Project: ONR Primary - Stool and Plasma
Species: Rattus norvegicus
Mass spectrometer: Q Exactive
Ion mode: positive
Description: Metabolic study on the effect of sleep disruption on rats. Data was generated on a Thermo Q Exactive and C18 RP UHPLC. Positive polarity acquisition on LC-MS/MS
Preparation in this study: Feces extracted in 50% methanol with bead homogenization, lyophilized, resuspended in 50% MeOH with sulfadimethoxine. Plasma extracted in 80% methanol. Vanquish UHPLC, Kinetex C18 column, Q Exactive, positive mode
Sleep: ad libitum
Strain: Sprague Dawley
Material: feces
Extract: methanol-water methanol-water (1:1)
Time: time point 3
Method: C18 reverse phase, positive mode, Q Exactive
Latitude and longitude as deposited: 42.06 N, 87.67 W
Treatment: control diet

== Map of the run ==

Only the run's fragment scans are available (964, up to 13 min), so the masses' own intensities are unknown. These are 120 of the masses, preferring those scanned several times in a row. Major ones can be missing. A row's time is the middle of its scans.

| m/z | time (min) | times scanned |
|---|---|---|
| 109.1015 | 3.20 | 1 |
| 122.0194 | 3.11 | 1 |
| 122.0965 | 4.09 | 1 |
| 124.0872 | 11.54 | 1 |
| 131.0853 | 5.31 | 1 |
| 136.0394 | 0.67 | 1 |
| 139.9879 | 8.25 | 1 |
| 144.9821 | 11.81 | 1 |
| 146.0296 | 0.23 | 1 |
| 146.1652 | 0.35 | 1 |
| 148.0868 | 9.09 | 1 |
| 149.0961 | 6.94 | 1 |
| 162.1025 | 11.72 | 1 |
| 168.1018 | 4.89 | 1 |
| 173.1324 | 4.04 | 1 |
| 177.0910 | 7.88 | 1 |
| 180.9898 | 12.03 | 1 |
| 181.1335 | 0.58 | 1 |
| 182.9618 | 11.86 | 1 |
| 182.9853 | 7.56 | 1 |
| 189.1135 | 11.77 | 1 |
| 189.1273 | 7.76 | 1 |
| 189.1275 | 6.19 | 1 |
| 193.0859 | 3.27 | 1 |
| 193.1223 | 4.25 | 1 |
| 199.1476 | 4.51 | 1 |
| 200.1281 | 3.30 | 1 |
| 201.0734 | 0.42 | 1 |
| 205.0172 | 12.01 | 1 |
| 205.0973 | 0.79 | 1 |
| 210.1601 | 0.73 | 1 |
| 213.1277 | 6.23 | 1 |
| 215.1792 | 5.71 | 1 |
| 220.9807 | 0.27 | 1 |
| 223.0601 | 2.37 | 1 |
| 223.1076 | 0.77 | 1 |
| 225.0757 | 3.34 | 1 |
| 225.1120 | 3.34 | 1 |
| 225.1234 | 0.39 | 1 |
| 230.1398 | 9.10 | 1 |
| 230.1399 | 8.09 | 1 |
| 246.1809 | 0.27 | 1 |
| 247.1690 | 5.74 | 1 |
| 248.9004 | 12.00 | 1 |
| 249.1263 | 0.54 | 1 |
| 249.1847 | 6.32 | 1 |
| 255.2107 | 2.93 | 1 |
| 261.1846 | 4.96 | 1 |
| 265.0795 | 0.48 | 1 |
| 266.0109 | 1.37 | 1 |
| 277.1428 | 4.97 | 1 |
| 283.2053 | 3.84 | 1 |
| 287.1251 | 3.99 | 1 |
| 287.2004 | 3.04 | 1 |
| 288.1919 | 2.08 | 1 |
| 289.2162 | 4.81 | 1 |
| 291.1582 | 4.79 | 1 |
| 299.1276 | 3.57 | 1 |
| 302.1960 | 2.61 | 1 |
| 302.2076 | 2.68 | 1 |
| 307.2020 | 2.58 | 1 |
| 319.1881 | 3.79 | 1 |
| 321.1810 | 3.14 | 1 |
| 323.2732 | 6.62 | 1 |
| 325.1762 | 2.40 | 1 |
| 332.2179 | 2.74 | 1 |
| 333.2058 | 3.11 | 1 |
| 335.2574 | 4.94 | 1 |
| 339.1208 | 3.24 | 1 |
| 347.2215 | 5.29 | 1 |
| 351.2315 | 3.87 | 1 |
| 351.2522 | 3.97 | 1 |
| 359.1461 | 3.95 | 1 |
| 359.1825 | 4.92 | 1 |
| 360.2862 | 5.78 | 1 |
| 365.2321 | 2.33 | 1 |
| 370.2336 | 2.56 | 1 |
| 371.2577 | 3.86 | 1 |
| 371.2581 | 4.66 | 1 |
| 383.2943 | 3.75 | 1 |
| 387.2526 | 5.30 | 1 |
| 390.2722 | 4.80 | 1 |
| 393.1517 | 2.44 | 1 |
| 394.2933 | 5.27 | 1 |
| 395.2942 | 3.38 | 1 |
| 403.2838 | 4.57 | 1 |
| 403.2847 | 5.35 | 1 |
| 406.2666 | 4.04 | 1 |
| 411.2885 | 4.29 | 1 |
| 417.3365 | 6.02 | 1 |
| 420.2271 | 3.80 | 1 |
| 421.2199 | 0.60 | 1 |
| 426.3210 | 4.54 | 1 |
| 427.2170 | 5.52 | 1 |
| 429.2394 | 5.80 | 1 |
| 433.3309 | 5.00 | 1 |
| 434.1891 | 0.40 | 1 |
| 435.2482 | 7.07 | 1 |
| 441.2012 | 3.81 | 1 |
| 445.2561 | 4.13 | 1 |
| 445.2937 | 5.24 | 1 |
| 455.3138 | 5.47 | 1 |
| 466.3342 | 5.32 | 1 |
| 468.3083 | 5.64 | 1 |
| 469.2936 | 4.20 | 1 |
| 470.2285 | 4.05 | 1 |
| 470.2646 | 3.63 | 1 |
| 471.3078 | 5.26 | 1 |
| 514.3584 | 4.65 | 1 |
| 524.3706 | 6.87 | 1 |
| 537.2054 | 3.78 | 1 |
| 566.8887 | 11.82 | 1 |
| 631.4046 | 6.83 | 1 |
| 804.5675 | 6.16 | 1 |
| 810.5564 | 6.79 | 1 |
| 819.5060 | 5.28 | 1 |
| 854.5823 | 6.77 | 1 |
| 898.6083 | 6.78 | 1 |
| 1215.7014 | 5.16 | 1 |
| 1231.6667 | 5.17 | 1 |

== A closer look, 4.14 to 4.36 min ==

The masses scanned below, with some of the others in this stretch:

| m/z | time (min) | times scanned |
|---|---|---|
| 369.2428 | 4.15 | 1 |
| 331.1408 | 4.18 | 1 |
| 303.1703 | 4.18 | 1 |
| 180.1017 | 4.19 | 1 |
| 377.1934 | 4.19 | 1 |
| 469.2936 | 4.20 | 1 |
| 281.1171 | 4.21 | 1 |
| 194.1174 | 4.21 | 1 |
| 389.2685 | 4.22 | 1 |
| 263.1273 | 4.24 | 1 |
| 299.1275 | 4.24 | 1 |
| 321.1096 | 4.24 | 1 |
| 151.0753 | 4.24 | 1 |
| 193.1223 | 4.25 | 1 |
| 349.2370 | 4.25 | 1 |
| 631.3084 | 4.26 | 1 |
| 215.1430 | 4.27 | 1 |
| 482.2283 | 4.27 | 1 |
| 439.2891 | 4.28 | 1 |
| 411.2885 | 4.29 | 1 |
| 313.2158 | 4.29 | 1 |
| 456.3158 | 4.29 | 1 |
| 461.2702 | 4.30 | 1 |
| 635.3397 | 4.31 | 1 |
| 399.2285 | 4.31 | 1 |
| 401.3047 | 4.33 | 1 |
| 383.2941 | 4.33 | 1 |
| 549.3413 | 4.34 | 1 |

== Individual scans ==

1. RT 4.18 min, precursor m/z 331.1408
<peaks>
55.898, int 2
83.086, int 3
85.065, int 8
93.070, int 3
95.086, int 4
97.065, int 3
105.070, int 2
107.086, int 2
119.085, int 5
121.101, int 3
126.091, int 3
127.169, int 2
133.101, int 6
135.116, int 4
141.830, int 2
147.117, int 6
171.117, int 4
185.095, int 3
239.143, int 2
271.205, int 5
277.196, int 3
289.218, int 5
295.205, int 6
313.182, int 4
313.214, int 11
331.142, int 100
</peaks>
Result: Fragments with one fitting formula: 171.117 C13H15+, 147.117 C11H15+, 133.101 C10H13+, 121.101 C9H13+, 119.085 C9H11+, 107.086 C8H11+, 105.070 C8H9+, 97.065 C6H9O+, 95.086 C7H11+, 93.070 C7H9+, 85.065 C5H9O+, 83.086 C6H11+.

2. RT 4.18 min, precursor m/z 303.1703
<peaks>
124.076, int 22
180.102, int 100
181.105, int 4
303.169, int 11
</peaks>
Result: Tentative composition C17H23N2O3+.
Annotated peaks: 124.076 = C7H10NO+ (loss of C10H13NO2); 180.102 = C10H14NO2+ (loss of C7H9NO); 303.169 = C17H23N2O3+ precursor

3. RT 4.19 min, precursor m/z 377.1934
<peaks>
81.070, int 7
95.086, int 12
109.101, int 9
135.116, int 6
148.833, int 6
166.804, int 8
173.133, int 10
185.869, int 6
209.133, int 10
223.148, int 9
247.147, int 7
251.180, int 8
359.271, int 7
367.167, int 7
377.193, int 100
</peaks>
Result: Tentative composition C19H30NaO6+. A better scan would help confirm this.
Annotated peaks: 81.070 = C6H9+; 95.086 = C7H11+; 109.101 = C8H13+; 135.116 = C10H15+; 173.133 = C13H17+; 209.133 = C16H17+; 223.148 = C17H19+; 377.193 = C19H30NaO6+ precursor

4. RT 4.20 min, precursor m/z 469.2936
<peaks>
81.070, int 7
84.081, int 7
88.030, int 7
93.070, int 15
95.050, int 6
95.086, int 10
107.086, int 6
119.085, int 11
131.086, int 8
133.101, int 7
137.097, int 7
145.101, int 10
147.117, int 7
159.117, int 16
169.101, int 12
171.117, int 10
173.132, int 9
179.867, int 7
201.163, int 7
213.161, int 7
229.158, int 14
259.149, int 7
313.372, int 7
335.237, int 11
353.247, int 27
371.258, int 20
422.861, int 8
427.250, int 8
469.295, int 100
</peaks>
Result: Fragments with one fitting formula: 171.117 C13H15+, 169.101 C13H13+, 159.117 C12H15+, 147.117 C11H15+, 145.101 C11H13+, 133.101 C10H13+, 131.086 C10H11+, 119.085 C9H11+, 107.086 C8H11+, 95.086 C7H11+, 95.050 C6H7O+, 93.070 C7H9+, 84.081 C5H10N+, 81.070 C6H9+. Commonly read as 84.081 (lysine or pipecolate immonium), though other structures fit.

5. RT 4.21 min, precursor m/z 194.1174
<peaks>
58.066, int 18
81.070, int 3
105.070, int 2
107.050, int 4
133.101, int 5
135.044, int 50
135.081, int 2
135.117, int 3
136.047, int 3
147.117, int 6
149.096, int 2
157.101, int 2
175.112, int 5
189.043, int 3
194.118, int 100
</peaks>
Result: Tentatively (4-carboxyphenyl)methyl-trimethylazanium, C[N+](C)(C)Cc1ccc(C(=O)O)cc1 (C11H16NO2, [M]+).
Chance of each structure for C11H16NO2 [M]+: (4-carboxyphenyl)methyl-trimethylazanium, C[N+](C)(C)Cc1ccc(C(=O)O)cc1 (0.53); (3-carboxyphenyl)methyl-trimethylazanium, C[N+](C)(C)Cc1cccc(C(=O)O)c1 (0.06); other (0.41)
Annotated peaks: 58.066 = C3H8N+ (loss of C8H8O2); 81.070 = C6H9+ (loss of C5H7NO2); 105.070 = C8H9+ (loss of C3H7NO2); 107.050 = C7H7O+ (loss of C4H9NO); 133.101 = C10H13+ (loss of CH3NO2); 135.044 = C8H7O2+ (loss of C3H9N); 135.081 = C9H11O+ (loss of C2H5NO); 135.117 = C10H15+ (loss of CHNO2); 149.096 = C10H13O+ (loss of CH3NO); 194.118 = C11H16NO2+ precursor

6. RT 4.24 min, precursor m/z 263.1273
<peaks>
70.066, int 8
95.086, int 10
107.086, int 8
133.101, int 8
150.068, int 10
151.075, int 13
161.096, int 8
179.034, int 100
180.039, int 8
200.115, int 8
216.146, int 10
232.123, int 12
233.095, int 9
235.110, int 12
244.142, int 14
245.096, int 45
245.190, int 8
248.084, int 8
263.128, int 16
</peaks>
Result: Tentative composition C15H19O4+.
Annotated peaks: 95.086 = C7H11+ (loss of C8H8O4); 107.086 = C8H11+ (loss of C7H8O4); 133.101 = C10H13+ (loss of C5H6O4); 151.075 = C9H11O2+ (loss of C6H8O2); 161.096 = C11H13O+ (loss of C4H6O3); 179.034 = C9H7O4+ (loss of C6H12); 263.128 = C15H19O4+ precursor

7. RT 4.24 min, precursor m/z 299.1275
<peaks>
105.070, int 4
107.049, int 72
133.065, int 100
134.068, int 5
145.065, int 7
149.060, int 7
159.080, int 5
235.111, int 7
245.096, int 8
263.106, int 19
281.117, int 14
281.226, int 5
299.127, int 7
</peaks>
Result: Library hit: Enterolactone; C18H18O4; [M+H]+; O=C1OCC(Cc2cccc(O)c2)C1Cc1cccc(O)c1.
Annotated peaks: 105.070 = C8H9+ (loss of C10H10O4); 107.049 = C7H7O+ (piece *Cc1cccc(O)c1); 133.065 = C9H9O+ (loss of C9H10O3); 145.065 = C10H9O+ (loss of C8H10O3); 149.060 = C9H9O2+ (loss of C9H10O2); 159.080 = C11H11O+ (loss of C7H8O3); 235.111 = C17H15O+ (loss of CH2O2 + H2O); 245.096 = C18H13O+ (loss of 3 H2O); 263.106 = C18H15O2+ (loss of 2 H2O); 281.117 = C18H17O3+ (loss of H2O); 299.127 = C18H19O4+ precursor

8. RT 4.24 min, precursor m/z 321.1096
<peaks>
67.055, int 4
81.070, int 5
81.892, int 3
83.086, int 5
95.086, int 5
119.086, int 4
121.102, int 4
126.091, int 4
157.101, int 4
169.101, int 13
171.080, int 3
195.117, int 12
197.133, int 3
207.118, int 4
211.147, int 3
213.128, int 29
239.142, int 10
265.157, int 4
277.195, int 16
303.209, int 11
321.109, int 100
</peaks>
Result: Comes out with scan 7, and the two masses fit one molecule, C18H18O4, as [M+H]+ there and [M+Na]+ here. The ion is then C18H18NaO4+.
Chance of each structure for C18H18O4 [M+Na]+: metochalcone, COc1ccc(C=CC(=O)c2ccc(OC)cc2OC)cc1 (0.35); 5,7-dimethoxy-8-methyl-2-phenyl-2,3-dihydrochromen-4-one, COc1cc(OC)c2c(c1C)OC(c1ccccc1)CC2=O (0.05); other (0.60)
Annotated peaks: 67.055 = C5H7+; 81.070 = C6H9+; 83.086 = C6H11+; 95.086 = C7H11+; 119.086 = C9H11+; 121.102 = C9H13+; 157.101 = C12H13+ (loss of C6H5NaO4); 169.101 = C13H13+ (loss of C5H5NaO4); 171.080 = C12H11O+ (loss of C6H7NaO3); 195.117 = C15H15+ (loss of C3H3NaO4); 197.133 = C15H17+ (loss of C3HNaO4); 207.118 = C16H15+ (loss of C2H3NaO4); 213.128 = C15H17O+ (loss of C3HNaO3); 321.109 = C18H18NaO4+ precursor

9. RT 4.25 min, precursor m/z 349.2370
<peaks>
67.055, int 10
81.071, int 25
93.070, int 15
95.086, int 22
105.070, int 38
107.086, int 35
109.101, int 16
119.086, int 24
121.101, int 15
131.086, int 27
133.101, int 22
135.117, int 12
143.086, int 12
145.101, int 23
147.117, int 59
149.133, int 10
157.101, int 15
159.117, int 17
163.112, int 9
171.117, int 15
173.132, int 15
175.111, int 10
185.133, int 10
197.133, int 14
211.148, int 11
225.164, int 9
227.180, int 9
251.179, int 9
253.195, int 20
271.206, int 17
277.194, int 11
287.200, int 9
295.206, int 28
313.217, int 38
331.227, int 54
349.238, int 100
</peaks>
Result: Tentatively Alfadolone, CC12CC(=O)C3C(CCC4CC(O)CCC43C)C1CCC2C(=O)CO or a related isomer (C21H32O4, [M+H]+).
Chance of each structure for C21H32O4 [M+H]+: Alfadolone, CC12CC(=O)C3C(CCC4CC(O)CCC43C)C1CCC2C(=O)CO (0.23); CC(=O)C1(O)CCC2C3CCC4CC(O)CCC4(C)C3C(=O)CC21C (0.20); CC(=O)C1CCC2C3CCC4CC(O)C(O)CC4(C)C3C(=O)CC12C (0.07); other (0.50)
Annotated peaks: 67.055 = C5H7+; 81.071 = C6H9+; 93.070 = C7H9+; 95.086 = C7H11+; 105.070 = C8H9+; 107.086 = C8H11+; 109.101 = C8H13+; 119.086 = C9H11+; 121.101 = C9H13+; 131.086 = C10H11+; 133.101 = C10H13+; 135.117 = C10H15+; 143.086 = C11H11+; 145.101 = C11H13+; 147.117 = C11H15+; 149.133 = C11H17+; 157.101 = C12H13+ (loss of C9H20O4); 159.117 = C12H15+ (loss of C9H18O4); 163.112 = C11H15O+ (loss of C10H18O3); 171.117 = C13H15+ (loss of C8H18O4); 173.132 = C13H17+ (loss of C8H16O4); 175.111 = C12H15O+ (loss of C9H18O3); 185.133 = C14H17+ (loss of C7H16O4); 227.180 = C17H23+ (loss of C4H10O4); 251.179 = C19H23+; 253.195 = C19H25+; 271.206 = C19H27O+ (loss of C2H6O3); 277.194 = C21H25+; 287.200 = C19H27O2+ (loss of C2H6O2); 295.206 = C21H27O+ (loss of 3 H2O); 313.217 = C21H29O2+ (loss of 2 H2O); 331.227 = C21H31O3+ (loss of H2O); 349.238 = C21H33O4+ precursor

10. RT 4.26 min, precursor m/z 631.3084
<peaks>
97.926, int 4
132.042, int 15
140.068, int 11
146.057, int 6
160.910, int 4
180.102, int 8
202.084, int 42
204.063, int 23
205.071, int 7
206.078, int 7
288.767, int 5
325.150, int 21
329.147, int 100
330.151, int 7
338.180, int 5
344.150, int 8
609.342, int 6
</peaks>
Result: Tentative composition C33H44N4NaO7+.
Chance of each structure for C33H44N4O7 [M+Na]+: CCC1=C(C)C(Cc2[nH]c(Cc3[nH]c(CC4NC(=O)C(C)=C4CCO)c(C)c3CCC(=O)O)c(CCC(=O)O)c2C)NC1=O (0.25); other (0.75)
Annotated peaks: 132.042 = C6H7NNaO+; 140.068 = C5H11NNaO2+; 146.057 = C7H9NNaO+; 180.102 = C10H14NO2+; 202.084 = C10H13NNaO2+; 204.063 = C9H11NNaO3+; 205.071 = C8H13O6+; 344.150 = C19H22NO5+

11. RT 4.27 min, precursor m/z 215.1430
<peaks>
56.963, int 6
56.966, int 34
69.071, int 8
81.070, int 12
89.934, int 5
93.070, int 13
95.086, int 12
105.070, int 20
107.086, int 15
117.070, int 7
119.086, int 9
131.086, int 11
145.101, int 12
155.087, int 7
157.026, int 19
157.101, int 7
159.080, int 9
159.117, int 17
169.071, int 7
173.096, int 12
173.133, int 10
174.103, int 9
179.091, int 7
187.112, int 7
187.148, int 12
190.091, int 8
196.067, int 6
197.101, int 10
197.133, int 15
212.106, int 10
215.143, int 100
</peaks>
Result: Composition C15H19O+; not identified further.
Annotated peaks: 69.071 = C5H9+ (loss of C10H10O); 81.070 = C6H9+ (loss of C9H10O); 93.070 = C7H9+ (loss of C8H10O); 95.086 = C7H11+ (loss of C8H8O); 105.070 = C8H9+ (loss of C7H10O); 107.086 = C8H11+ (loss of C7H8O); 117.070 = C9H9+ (loss of C6H10O); 119.086 = C9H11+ (loss of C6H8O); 131.086 = C10H11+ (loss of C5H8O); 145.101 = C11H13+ (loss of C4H6O); 157.101 = C12H13+ (loss of C3H6O); 159.080 = C11H11O+ (loss of C4H8); 159.117 = C12H15+ (loss of C3H4O); 173.096 = C12H13O+ (loss of C3H6); 173.133 = C13H17+ (loss of C2H2O); 187.112 = C13H15O+ (loss of C2H4); 187.148 = C14H19+ (loss of CO); 197.133 = C15H17+ (loss of H2O); 215.143 = C15H19O+ precursor

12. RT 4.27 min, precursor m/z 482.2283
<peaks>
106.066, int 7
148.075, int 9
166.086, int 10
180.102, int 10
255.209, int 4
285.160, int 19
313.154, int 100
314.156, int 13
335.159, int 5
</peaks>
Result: Tentative composition C26H32N3O6+. This ion alone may not settle the call.
Annotated peaks: 106.066 = C7H8N+; 148.075 = C9H10NO+; 166.086 = C9H12NO2+; 180.102 = C10H14NO2+; 285.160 = C17H21N2O2+ (loss of C9H11NO4); 313.154 = C18H21N2O3+ (loss of C8H11NO3)

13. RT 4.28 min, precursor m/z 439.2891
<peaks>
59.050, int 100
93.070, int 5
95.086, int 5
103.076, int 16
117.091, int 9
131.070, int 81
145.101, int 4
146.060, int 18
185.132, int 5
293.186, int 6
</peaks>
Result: Likely formula C21H42O9 ([M+H]+, ion C21H43O9+).
Chance of each structure for C21H42O9 [M+H]+: CC(O)COC(C)COC(C)COC(C)COC(C)COC(C)COC(C)C(=O)O (in silico) (0.17); CC(O)COC(C)COC(C)COC(C)COC(C)COC(C)COCCC(=O)O (0.08); other (0.75)
Annotated peaks: 59.050 = C3H7O+; 93.070 = C7H9+; 95.086 = C7H11+; 103.076 = C5H11O2+; 117.091 = C6H13O2+; 131.070 = C6H11O3+; 145.101 = C11H13+; 185.132 = C14H17+

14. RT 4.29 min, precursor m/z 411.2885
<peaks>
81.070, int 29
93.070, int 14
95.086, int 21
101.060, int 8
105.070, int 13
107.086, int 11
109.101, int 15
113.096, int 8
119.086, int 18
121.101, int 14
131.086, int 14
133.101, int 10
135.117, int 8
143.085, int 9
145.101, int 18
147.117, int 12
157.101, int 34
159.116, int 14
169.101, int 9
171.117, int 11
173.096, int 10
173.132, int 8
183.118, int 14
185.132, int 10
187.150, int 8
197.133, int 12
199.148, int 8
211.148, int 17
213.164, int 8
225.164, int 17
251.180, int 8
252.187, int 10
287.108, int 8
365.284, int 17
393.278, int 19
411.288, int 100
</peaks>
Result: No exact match. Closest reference: Iloprost, CC#CCC(C)C(O)C=CC1C(O)CC2CC(=CCCCC(=O)O)CC21 ([M+H-H2O]+ 343.2268), shifted by +68.0626 (+C5H8). That gives C27H39O3+. The link is tentative.
Annotated peaks: 81.070 = C6H9+; 93.070 = C7H9+; 95.086 = C7H11+; 105.070 = C8H9+; 107.086 = C8H11+; 109.101 = C8H13+; 119.086 = C9H11+; 121.101 = C9H13+; 131.086 = C10H11+; 133.101 = C10H13+; 135.117 = C10H15+; 143.085 = C11H11+; 145.101 = C11H13+; 147.117 = C11H15+; 157.101 = C12H13+; 159.116 = C12H15+; 169.101 = C13H13+; 171.117 = C13H15+; 183.118 = C14H15+; 185.132 = C14H17+; 197.133 = C15H17+; 199.148 = C15H19+; 211.148 = C16H19+; 213.164 = C16H21+ (loss of C11H18O3); 225.164 = C17H21+ (loss of C10H18O3); 251.180 = C19H23+ (loss of C8H16O3); 393.278 = C27H37O2+ (loss of H2O); 411.288 = C27H39O3+ precursor

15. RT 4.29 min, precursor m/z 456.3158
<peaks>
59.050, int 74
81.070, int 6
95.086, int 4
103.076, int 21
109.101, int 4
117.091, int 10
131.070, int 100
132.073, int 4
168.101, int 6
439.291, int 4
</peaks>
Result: Comes out with scan 13, and together they fit one molecule, C21H42O9, as [M+H]+ there and [M+NH4]+ here. The ion is then C21H46NO9+.
Chance of each structure for C21H42O9 [M+NH4]+: CC(O)COC(C)COC(C)COC(C)COC(C)COC(C)COC(C)C(=O)O (in silico) (0.15); CC(O)COC(C)COC(C)COC(C)COC(C)COC(C)COCCC(=O)O (0.05); other (0.80)
Annotated peaks: 59.050 = C3H7O+; 81.070 = C6H9+; 95.086 = C7H11+; 103.076 = C5H11O2+; 109.101 = C8H13+; 117.091 = C6H13O2+; 131.070 = C6H11O3+; 439.291 = C21H43O9+ (loss of NH3)

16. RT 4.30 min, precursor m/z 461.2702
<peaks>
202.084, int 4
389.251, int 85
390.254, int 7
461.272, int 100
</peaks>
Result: Elutes with scan 13, and the two masses fit one molecule, C21H42O9, as [M+H]+ there and [M+Na]+ here. The ion is then C21H42NaO9+.
Chance of each structure for C21H42O9 [M+Na]+: CC(O)COC(C)COC(C)COC(C)COC(C)COC(C)COCCC(=O)O (0.13); CC(O)COC(C)COC(C)COC(C)COC(C)COC(C)COC(C)C(=O)O (in silico) (0.06); other (0.81)
Annotated peaks: 389.251 = C18H38NaO7+ (loss of C3H4O2); 461.272 = C21H42NaO9+ precursor

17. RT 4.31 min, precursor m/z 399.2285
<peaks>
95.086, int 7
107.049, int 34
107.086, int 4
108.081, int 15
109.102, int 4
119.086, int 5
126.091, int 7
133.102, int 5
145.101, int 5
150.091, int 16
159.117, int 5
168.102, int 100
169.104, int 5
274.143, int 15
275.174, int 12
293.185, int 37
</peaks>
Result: Likely formula C23H30N2O4 ([M+H]+, ion C23H31N2O4+).
Annotated peaks: 95.086 = C7H11+; 107.049 = C7H7O+; 107.086 = C8H11+; 108.081 = C7H10N+; 109.102 = C8H13+; 119.086 = C9H11+; 126.091 = C7H12NO+; 133.102 = C10H13+; 145.101 = C11H13+; 150.091 = C9H12NO+; 159.117 = C12H15+; 168.102 = C9H14NO2+; 293.185 = C16H25N2O3+ (loss of C7H6O)

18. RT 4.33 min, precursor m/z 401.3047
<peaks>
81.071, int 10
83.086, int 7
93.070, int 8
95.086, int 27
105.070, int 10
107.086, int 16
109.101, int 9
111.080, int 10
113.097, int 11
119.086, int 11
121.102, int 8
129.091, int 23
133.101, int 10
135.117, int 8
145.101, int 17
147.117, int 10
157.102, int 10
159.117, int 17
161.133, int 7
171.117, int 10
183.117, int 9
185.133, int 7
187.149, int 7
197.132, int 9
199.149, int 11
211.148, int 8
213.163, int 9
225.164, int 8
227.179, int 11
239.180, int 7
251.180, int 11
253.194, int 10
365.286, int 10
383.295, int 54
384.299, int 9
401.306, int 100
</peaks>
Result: Level 3: related to the [M+H-H2O]+ ion of Deoxycholic acid, CC(CCC(=O)O)C1CCC2C3CCC4CC(O)CCC4(C)C3CC(O)C12C, with +C2H2 (+26.0157 Da). That gives C26H41O3+. The scaffold is a hypothesis.
Annotated peaks: 81.071 = C6H9+; 83.086 = C6H11+; 93.070 = C7H9+; 95.086 = C7H11+; 105.070 = C8H9+; 107.086 = C8H11+; 109.101 = C8H13+; 111.080 = C7H11O+; 119.086 = C9H11+; 121.102 = C9H13+; 133.101 = C10H13+; 135.117 = C10H15+; 145.101 = C11H13+; 147.117 = C11H15+; 157.102 = C12H13+; 159.117 = C12H15+; 161.133 = C12H17+; 171.117 = C13H15+; 183.117 = C14H15+; 185.133 = C14H17+; 187.149 = C14H19+; 197.132 = C15H17+; 199.149 = C15H19+; 211.148 = C16H19+ (loss of C10H22O3); 213.163 = C16H21+ (loss of C10H20O3); 227.179 = C17H23+ (loss of C9H18O3); 365.286 = C26H37O+ (loss of 2 H2O); 383.295 = C26H39O2+ (loss of H2O); 401.306 = C26H41O3+ precursor

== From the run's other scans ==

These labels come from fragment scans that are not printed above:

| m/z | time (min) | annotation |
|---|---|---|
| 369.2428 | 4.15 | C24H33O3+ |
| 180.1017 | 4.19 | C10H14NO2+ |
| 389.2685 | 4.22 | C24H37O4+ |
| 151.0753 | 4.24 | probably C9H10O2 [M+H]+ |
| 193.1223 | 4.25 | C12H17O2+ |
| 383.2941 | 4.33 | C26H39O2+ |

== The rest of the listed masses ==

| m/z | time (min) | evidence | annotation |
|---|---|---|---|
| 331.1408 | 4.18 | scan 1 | unknown |
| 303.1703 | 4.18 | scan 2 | tentatively C17H23N2O3+ |
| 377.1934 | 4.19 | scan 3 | tentatively C19H30NaO6+ |
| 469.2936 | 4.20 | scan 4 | unknown |
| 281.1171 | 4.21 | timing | probably [M+H-H2O]+ of the molecule that gives 299.1275 (putatively Enterolactone) |
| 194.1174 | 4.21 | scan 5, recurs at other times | tentatively (4-carboxyphenyl)methyl-trimethylazanium, C11H16NO2 [M]+, usually a lab contaminant (perhaps background, or a peak's tail) |
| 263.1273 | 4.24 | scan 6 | tentatively C15H19O4+ |
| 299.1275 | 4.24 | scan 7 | putatively Enterolactone, C18H18O4 [M+H]+ |
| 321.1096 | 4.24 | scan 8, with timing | probably [M+Na]+ of the molecule that gives 299.1275 (putatively Enterolactone) |
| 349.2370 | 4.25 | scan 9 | tentatively Alfadolone or an isomer, C21H32O4 [M+H]+ |
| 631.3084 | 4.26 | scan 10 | tentatively C33H44N4NaO7+ |
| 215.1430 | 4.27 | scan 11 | C15H19O+ |
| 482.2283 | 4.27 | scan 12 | tentatively C26H32N3O6+ |
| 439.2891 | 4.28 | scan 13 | probably C21H42O9 [M+H]+ |
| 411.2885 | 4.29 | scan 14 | C27H39O3+ |
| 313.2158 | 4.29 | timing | probably [M+H-2H2O]+ of the molecule that gives 349.2370 (tentatively Alfadolone or an isomer) |
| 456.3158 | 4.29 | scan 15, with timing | probably [M+NH4]+ of the molecule that gives 439.2891 (C21H42O9) |
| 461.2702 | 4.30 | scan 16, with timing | probably [M+Na]+ of the molecule that gives 439.2891 (C21H42O9) |
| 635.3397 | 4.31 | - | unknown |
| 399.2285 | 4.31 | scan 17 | probably C23H30N2O4 [M+H]+ |
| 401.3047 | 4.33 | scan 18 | C26H41O3+ |
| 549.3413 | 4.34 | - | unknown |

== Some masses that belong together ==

- At 4.24 min, 3 masses probably come from one molecule, putatively Enterolactone (C18H18O4): 299.1275 [M+H]+, 321.1096 [M+Na]+ and 281.1171 [M+H-H2O]+.
- At 4.25 min, 2 masses probably come from one molecule, tentatively Alfadolone or an isomer (C21H32O4): 349.2370 [M+H]+ and 313.2158 [M+H-2H2O]+.
- At 4.28 min, 3 masses probably come from one molecule, C21H42O9: 439.2891 [M+H]+, 461.2702 [M+Na]+ and 456.3158 [M+NH4]+.